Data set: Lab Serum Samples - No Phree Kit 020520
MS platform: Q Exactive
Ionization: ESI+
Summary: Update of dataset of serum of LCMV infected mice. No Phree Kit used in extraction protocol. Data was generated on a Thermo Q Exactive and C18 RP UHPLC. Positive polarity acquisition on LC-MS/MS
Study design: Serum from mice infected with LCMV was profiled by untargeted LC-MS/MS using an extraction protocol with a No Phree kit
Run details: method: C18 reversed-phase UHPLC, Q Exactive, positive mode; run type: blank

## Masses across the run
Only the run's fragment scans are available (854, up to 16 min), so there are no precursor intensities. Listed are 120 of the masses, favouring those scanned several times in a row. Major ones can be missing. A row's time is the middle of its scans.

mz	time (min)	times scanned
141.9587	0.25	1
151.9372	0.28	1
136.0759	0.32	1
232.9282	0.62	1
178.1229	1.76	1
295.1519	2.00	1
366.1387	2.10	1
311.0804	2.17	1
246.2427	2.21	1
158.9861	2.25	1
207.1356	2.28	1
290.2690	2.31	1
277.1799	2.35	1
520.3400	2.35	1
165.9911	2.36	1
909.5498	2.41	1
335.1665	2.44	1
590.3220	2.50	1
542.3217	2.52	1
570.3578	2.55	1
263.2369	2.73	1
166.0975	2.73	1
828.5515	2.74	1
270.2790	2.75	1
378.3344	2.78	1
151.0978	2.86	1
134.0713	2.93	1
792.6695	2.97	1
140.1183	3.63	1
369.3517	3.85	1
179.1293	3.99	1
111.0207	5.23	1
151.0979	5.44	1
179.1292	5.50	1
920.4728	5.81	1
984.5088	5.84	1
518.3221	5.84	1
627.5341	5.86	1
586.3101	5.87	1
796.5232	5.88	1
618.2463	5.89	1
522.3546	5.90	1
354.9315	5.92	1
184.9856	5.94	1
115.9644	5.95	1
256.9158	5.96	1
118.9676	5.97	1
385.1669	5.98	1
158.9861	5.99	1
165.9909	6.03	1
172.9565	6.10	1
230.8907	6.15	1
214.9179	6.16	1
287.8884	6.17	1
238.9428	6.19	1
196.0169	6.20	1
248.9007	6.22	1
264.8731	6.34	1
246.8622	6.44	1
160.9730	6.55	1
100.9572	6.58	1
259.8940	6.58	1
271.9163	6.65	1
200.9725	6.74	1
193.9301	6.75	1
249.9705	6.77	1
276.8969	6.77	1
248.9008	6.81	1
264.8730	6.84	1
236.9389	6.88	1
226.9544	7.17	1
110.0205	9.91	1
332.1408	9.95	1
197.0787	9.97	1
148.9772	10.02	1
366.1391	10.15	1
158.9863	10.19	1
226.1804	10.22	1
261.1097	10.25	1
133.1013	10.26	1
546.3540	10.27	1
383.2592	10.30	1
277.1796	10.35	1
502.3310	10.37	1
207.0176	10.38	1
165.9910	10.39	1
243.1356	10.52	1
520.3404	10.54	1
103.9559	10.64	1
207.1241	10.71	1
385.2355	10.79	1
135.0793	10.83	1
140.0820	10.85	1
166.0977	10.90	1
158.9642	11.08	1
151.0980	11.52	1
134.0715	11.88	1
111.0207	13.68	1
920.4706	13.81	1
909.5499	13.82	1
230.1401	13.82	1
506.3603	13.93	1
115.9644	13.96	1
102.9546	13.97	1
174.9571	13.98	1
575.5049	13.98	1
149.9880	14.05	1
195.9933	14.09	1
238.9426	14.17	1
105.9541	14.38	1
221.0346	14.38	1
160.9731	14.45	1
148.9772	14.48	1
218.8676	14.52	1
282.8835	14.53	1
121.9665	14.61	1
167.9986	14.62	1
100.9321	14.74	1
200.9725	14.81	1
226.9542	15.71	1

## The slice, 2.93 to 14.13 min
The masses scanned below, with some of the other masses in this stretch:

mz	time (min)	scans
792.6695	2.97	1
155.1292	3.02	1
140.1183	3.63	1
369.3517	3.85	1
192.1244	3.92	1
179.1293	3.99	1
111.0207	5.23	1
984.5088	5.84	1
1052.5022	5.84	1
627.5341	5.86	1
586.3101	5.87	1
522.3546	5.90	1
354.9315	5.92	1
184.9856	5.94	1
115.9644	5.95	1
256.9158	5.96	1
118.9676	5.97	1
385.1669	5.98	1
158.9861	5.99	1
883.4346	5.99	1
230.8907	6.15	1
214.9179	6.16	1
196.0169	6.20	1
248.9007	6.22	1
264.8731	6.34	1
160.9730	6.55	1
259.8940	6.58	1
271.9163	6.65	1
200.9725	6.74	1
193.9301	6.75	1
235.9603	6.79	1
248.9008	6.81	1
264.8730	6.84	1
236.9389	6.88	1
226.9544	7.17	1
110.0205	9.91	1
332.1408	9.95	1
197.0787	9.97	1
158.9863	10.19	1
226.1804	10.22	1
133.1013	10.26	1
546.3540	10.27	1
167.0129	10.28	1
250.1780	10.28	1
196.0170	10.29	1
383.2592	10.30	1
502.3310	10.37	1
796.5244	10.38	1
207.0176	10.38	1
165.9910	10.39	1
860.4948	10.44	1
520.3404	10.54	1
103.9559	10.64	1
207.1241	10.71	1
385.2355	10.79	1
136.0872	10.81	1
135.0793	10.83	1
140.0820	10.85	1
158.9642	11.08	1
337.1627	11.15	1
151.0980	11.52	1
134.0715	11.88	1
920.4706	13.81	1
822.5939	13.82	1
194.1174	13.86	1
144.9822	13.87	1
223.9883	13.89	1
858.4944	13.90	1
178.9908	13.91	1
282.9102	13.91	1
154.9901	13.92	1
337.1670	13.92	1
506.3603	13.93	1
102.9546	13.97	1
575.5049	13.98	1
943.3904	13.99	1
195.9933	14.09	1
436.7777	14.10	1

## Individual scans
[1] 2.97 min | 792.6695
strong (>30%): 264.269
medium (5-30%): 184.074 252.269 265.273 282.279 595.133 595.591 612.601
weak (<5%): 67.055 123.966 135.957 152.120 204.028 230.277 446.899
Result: A weak lead: HexCer 42:2;O2, C48H91NO8, [M+H-H2O]+.
Peak formulas, by exact mass:
282.279 C18H36NO+
264.269 C18H34N+
252.269 C17H34N+
67.055 C5H7+

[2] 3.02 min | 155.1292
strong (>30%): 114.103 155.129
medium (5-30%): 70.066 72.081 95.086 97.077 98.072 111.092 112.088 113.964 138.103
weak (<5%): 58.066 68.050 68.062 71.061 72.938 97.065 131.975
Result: Composition C7H15N4+; not identified further.
Peak formulas, by exact mass:
155.129 C7H15N4+ precursor
138.103 C7H12N3+
114.103 C5H12N3+
112.088 C5H10N3+
111.092 C6H11N2+
98.072 C4H8N3+
97.077 C5H9N2+
72.081 C4H10N+
71.061 C3H7N2+
70.066 C4H8N+
68.050 C4H6N+
58.066 C3H8N+

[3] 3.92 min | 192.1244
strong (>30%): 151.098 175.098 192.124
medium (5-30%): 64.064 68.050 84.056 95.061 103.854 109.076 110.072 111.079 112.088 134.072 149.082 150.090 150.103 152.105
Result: Composition C9H14N5+; not identified further.
Peak formulas, by exact mass:
192.124 C9H14N5+ precursor
152.105 C7H12N4+•
151.098 C7H11N4+
150.103 C8H12N3+
150.090 C7H10N4+•
149.082 C7H9N4+
134.072 C7H8N3+
112.088 C5H10N3+
110.072 C5H8N3+
109.076 C6H9N2+
95.061 C5H7N2+
84.056 C3H6N3+
68.050 C4H6N+

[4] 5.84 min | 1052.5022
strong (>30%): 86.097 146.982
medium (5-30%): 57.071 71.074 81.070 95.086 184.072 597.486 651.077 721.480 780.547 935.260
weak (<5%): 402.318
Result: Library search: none. No formula scored well. Fragments with one fitting formula: 95.086 C7H11+, 86.097 C5H12N+, 81.070 C6H9+, 57.071 C4H9+.

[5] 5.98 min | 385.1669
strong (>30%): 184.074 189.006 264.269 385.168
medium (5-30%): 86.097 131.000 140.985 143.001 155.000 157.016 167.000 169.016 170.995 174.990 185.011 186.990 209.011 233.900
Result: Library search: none. No formula scored well. Fragments with one fitting formula: 86.097 C5H12N+.

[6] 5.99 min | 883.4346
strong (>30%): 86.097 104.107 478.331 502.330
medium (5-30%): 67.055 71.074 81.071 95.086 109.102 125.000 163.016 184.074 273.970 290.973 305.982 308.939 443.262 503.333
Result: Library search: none. No formula scored well. Fragments with one fitting formula: 109.102 C8H13+, 104.107 C5H14NO+, 95.086 C7H11+, 86.097 C5H12N+, 81.071 C6H9+, 67.055 C5H7+. Often a marker: 104.107 (choline); isomers are possible.

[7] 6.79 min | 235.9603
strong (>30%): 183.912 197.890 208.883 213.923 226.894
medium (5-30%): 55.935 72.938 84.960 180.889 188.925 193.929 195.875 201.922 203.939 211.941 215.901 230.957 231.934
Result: Reads as inorganic or metal-containing ion.

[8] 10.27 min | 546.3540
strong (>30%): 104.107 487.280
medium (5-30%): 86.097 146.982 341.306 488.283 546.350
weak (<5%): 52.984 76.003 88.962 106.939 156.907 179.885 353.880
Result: Ion C26H54NNaO7P+, likely [M+Na]+ of C26H54NO7P; structure open.
Peak formulas, by exact mass:
546.350 C26H54NNaO7P+ precursor
487.280 C23H45NaO7P+
341.306 C21H41O3+
146.982 C2H5NaO4P+
104.107 C5H14NO+
86.097 C5H12N+

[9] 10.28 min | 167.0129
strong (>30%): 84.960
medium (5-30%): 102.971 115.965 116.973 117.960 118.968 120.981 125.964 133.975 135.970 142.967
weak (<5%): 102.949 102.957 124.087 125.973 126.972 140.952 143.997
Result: Reads as inorganic or metal-containing ion.

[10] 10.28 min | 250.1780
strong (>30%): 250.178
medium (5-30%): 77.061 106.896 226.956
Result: Composition C13H25NNaO2+; not identified further. This ion alone may not settle the call.

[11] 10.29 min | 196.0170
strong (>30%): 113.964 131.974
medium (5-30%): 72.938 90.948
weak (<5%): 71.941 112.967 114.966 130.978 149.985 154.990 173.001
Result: Reads as inorganic or metal-containing ion.

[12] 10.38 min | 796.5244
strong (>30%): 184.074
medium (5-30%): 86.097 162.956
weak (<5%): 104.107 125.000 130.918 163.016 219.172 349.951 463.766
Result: Tentative composition C45H76NNaO7P+. This ion alone may not settle the call.
Peak formulas, by exact mass:
86.097 C5H12N+

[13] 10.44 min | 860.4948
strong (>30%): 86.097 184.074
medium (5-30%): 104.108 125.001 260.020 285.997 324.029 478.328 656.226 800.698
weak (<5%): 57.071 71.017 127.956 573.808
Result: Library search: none. No formula scored well. Fragments with one fitting formula: 104.108 C5H14NO+, 86.097 C5H12N+.

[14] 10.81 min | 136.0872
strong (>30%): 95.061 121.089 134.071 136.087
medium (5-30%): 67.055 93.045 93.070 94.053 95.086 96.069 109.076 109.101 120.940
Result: Tentative composition C7H10N3+.

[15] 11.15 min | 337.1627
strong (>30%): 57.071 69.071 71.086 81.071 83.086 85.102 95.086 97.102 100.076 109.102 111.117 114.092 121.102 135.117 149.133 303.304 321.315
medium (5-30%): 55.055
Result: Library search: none. No formula scored well. Fragments with one fitting formula: 149.133 C11H17+, 135.117 C10H15+, 121.102 C9H13+, 111.117 C8H15+, 109.102 C8H13+, 100.076 C5H10NO+, 97.102 C7H13+, 95.086 C7H11+, 85.102 C6H13+, 83.086 C6H11+, 81.071 C6H9+, 71.086 C5H11+, 69.071 C5H9+, 57.071 C4H9+, 55.055 C4H7+.

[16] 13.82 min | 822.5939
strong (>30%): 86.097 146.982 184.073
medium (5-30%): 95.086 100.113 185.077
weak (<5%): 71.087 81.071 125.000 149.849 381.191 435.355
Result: Tentative composition C47H83NO8P+. The selected precursor is its M+2 isotope peak.

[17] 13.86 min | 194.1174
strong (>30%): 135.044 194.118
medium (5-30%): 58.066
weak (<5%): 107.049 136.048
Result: Tentatively (4-carboxyphenyl)methyl-trimethylazanium, C[N+](C)(C)Cc1ccc(C(=O)O)cc1 or a related isomer (C11H16NO2, [M]+).
Peak formulas, by exact mass:
194.118 C11H16NO2+ precursor
135.044 C8H7O2+
107.049 C7H7O+
58.066 C3H8N+
Chance of each structure for C11H16NO2 [M]+:
(4-carboxyphenyl)methyl-trimethylazanium, C[N+](C)(C)Cc1ccc(C(=O)O)cc1 (35%)
(3-carboxyphenyl)methyl-trimethylazanium, C[N+](C)(C)Cc1cccc(C(=O)O)c1 (6%)
none of these (59%)

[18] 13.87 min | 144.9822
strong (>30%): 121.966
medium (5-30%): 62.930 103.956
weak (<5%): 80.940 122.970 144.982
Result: Reads as inorganic or metal-containing ion.

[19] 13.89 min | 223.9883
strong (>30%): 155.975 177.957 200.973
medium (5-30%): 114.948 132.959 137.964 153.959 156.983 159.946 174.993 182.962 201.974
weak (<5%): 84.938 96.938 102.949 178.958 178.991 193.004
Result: Reads as inorganic or metal-containing ion.

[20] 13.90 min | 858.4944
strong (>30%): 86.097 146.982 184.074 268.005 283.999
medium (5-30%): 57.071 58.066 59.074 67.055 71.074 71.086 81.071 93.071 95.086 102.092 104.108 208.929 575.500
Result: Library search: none. No formula scored well. Fragments with one fitting formula: 104.108 C5H14NO+, 102.092 C5H12NO+, 95.086 C7H11+, 93.071 C7H9+, 86.097 C5H12N+, 81.071 C6H9+, 71.086 C5H11+, 67.055 C5H7+, 58.066 C3H8N+, 57.071 C4H9+. Often a marker: 104.108 (choline); isomers are possible.

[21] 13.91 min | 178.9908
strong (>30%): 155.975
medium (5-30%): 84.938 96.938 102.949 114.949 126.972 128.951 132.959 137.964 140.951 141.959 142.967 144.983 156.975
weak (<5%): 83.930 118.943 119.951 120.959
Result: Reads as inorganic or metal-containing ion.

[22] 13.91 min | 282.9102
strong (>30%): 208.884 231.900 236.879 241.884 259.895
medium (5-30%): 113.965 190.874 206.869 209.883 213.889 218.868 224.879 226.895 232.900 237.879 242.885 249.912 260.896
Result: Reads as inorganic or metal-containing ion.

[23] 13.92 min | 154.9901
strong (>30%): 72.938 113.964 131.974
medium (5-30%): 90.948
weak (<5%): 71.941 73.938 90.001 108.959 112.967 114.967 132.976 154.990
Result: Reads as inorganic or metal-containing ion.

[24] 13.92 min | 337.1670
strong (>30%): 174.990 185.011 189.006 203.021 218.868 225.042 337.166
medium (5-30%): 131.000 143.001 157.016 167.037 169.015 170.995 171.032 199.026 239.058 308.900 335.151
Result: Reads as metal adduct ion. A better scan would help confirm this.

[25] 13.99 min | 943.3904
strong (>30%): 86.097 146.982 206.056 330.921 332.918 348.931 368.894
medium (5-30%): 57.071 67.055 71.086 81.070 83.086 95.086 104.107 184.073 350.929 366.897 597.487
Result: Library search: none. No formula scored well. Fragments with one fitting formula: 104.107 C5H14NO+, 95.086 C7H11+, 86.097 C5H12N+, 83.086 C6H11+, 81.070 C6H9+, 71.086 C5H11+, 67.055 C5H7+, 57.071 C4H9+.

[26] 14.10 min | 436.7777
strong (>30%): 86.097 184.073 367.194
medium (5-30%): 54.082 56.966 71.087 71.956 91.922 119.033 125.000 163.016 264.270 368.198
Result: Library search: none. No formula scored well. Fragments with one fitting formula: 86.097 C5H12N+, 71.087 C5H11+.

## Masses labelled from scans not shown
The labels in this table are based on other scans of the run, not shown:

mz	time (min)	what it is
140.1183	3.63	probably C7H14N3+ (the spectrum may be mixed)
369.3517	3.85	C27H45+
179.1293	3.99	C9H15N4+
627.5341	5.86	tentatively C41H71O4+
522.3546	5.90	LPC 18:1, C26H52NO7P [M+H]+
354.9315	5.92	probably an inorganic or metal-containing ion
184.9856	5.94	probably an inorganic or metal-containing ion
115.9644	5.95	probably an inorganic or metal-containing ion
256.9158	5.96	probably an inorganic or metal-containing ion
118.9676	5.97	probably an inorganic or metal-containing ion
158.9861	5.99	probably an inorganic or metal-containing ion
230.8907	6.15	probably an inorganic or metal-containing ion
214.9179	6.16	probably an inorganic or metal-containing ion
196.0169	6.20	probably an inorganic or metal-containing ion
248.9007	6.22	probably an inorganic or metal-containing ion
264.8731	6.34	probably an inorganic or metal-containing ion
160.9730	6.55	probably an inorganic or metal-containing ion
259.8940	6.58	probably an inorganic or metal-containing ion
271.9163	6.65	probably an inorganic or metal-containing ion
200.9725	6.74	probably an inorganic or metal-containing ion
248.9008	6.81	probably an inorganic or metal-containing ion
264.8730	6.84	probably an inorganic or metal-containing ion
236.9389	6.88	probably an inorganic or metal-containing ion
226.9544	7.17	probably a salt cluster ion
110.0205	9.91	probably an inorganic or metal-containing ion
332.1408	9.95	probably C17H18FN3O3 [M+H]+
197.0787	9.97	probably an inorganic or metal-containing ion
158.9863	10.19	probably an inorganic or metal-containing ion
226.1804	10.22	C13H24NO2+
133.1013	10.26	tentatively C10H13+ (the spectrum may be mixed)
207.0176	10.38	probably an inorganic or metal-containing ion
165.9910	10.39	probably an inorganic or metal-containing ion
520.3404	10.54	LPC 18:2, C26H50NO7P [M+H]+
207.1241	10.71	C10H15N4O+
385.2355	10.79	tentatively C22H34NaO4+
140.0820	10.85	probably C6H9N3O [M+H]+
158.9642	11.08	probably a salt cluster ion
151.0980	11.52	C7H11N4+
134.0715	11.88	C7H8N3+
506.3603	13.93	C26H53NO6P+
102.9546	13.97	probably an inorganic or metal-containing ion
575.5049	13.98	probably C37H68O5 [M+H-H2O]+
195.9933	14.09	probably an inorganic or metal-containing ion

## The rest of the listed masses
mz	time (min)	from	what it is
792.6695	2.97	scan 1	tentatively HexCer 42:2;O2, C48H91NO8 [M+H-H2O]+
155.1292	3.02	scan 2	C7H15N4+
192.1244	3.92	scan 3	C9H14N5+
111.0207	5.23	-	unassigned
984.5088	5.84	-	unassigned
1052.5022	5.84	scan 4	unassigned
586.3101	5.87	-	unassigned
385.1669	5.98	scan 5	unassigned
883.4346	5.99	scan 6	unassigned
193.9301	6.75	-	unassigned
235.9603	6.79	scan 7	probably an inorganic or metal-containing ion
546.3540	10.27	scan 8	probably C26H54NO7P [M+Na]+
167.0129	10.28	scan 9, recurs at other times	probably an inorganic or metal-containing ion (perhaps background, or a peak's tail)
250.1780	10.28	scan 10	probably C13H25NNaO2+
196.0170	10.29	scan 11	probably an inorganic or metal-containing ion
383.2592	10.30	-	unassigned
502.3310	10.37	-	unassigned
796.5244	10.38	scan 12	tentatively C45H76NNaO7P+
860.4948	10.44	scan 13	unassigned
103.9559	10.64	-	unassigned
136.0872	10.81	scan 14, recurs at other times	tentatively C7H10N3+ (perhaps background, or a peak's tail)
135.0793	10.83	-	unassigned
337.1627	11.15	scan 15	unassigned
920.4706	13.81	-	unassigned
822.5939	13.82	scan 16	perhaps an isotope peak of C47H83NO8P+
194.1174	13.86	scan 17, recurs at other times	tentatively (4-carboxyphenyl)methyl-trimethylazanium or an isomer, C11H16NO2 [M]+, usually a lab contaminant (perhaps background, or a peak's tail)
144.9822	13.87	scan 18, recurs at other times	probably an inorganic or metal-containing ion (perhaps background, or a peak's tail)
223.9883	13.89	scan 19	probably an inorganic or metal-containing ion
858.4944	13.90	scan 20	unassigned
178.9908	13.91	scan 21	probably an inorganic or metal-containing ion
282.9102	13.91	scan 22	probably an inorganic or metal-containing ion
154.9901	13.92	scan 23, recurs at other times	probably an inorganic or metal-containing ion (perhaps background, or a peak's tail)
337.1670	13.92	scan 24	probably a metal adduct ion
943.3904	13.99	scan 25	unassigned
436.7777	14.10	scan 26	unassigned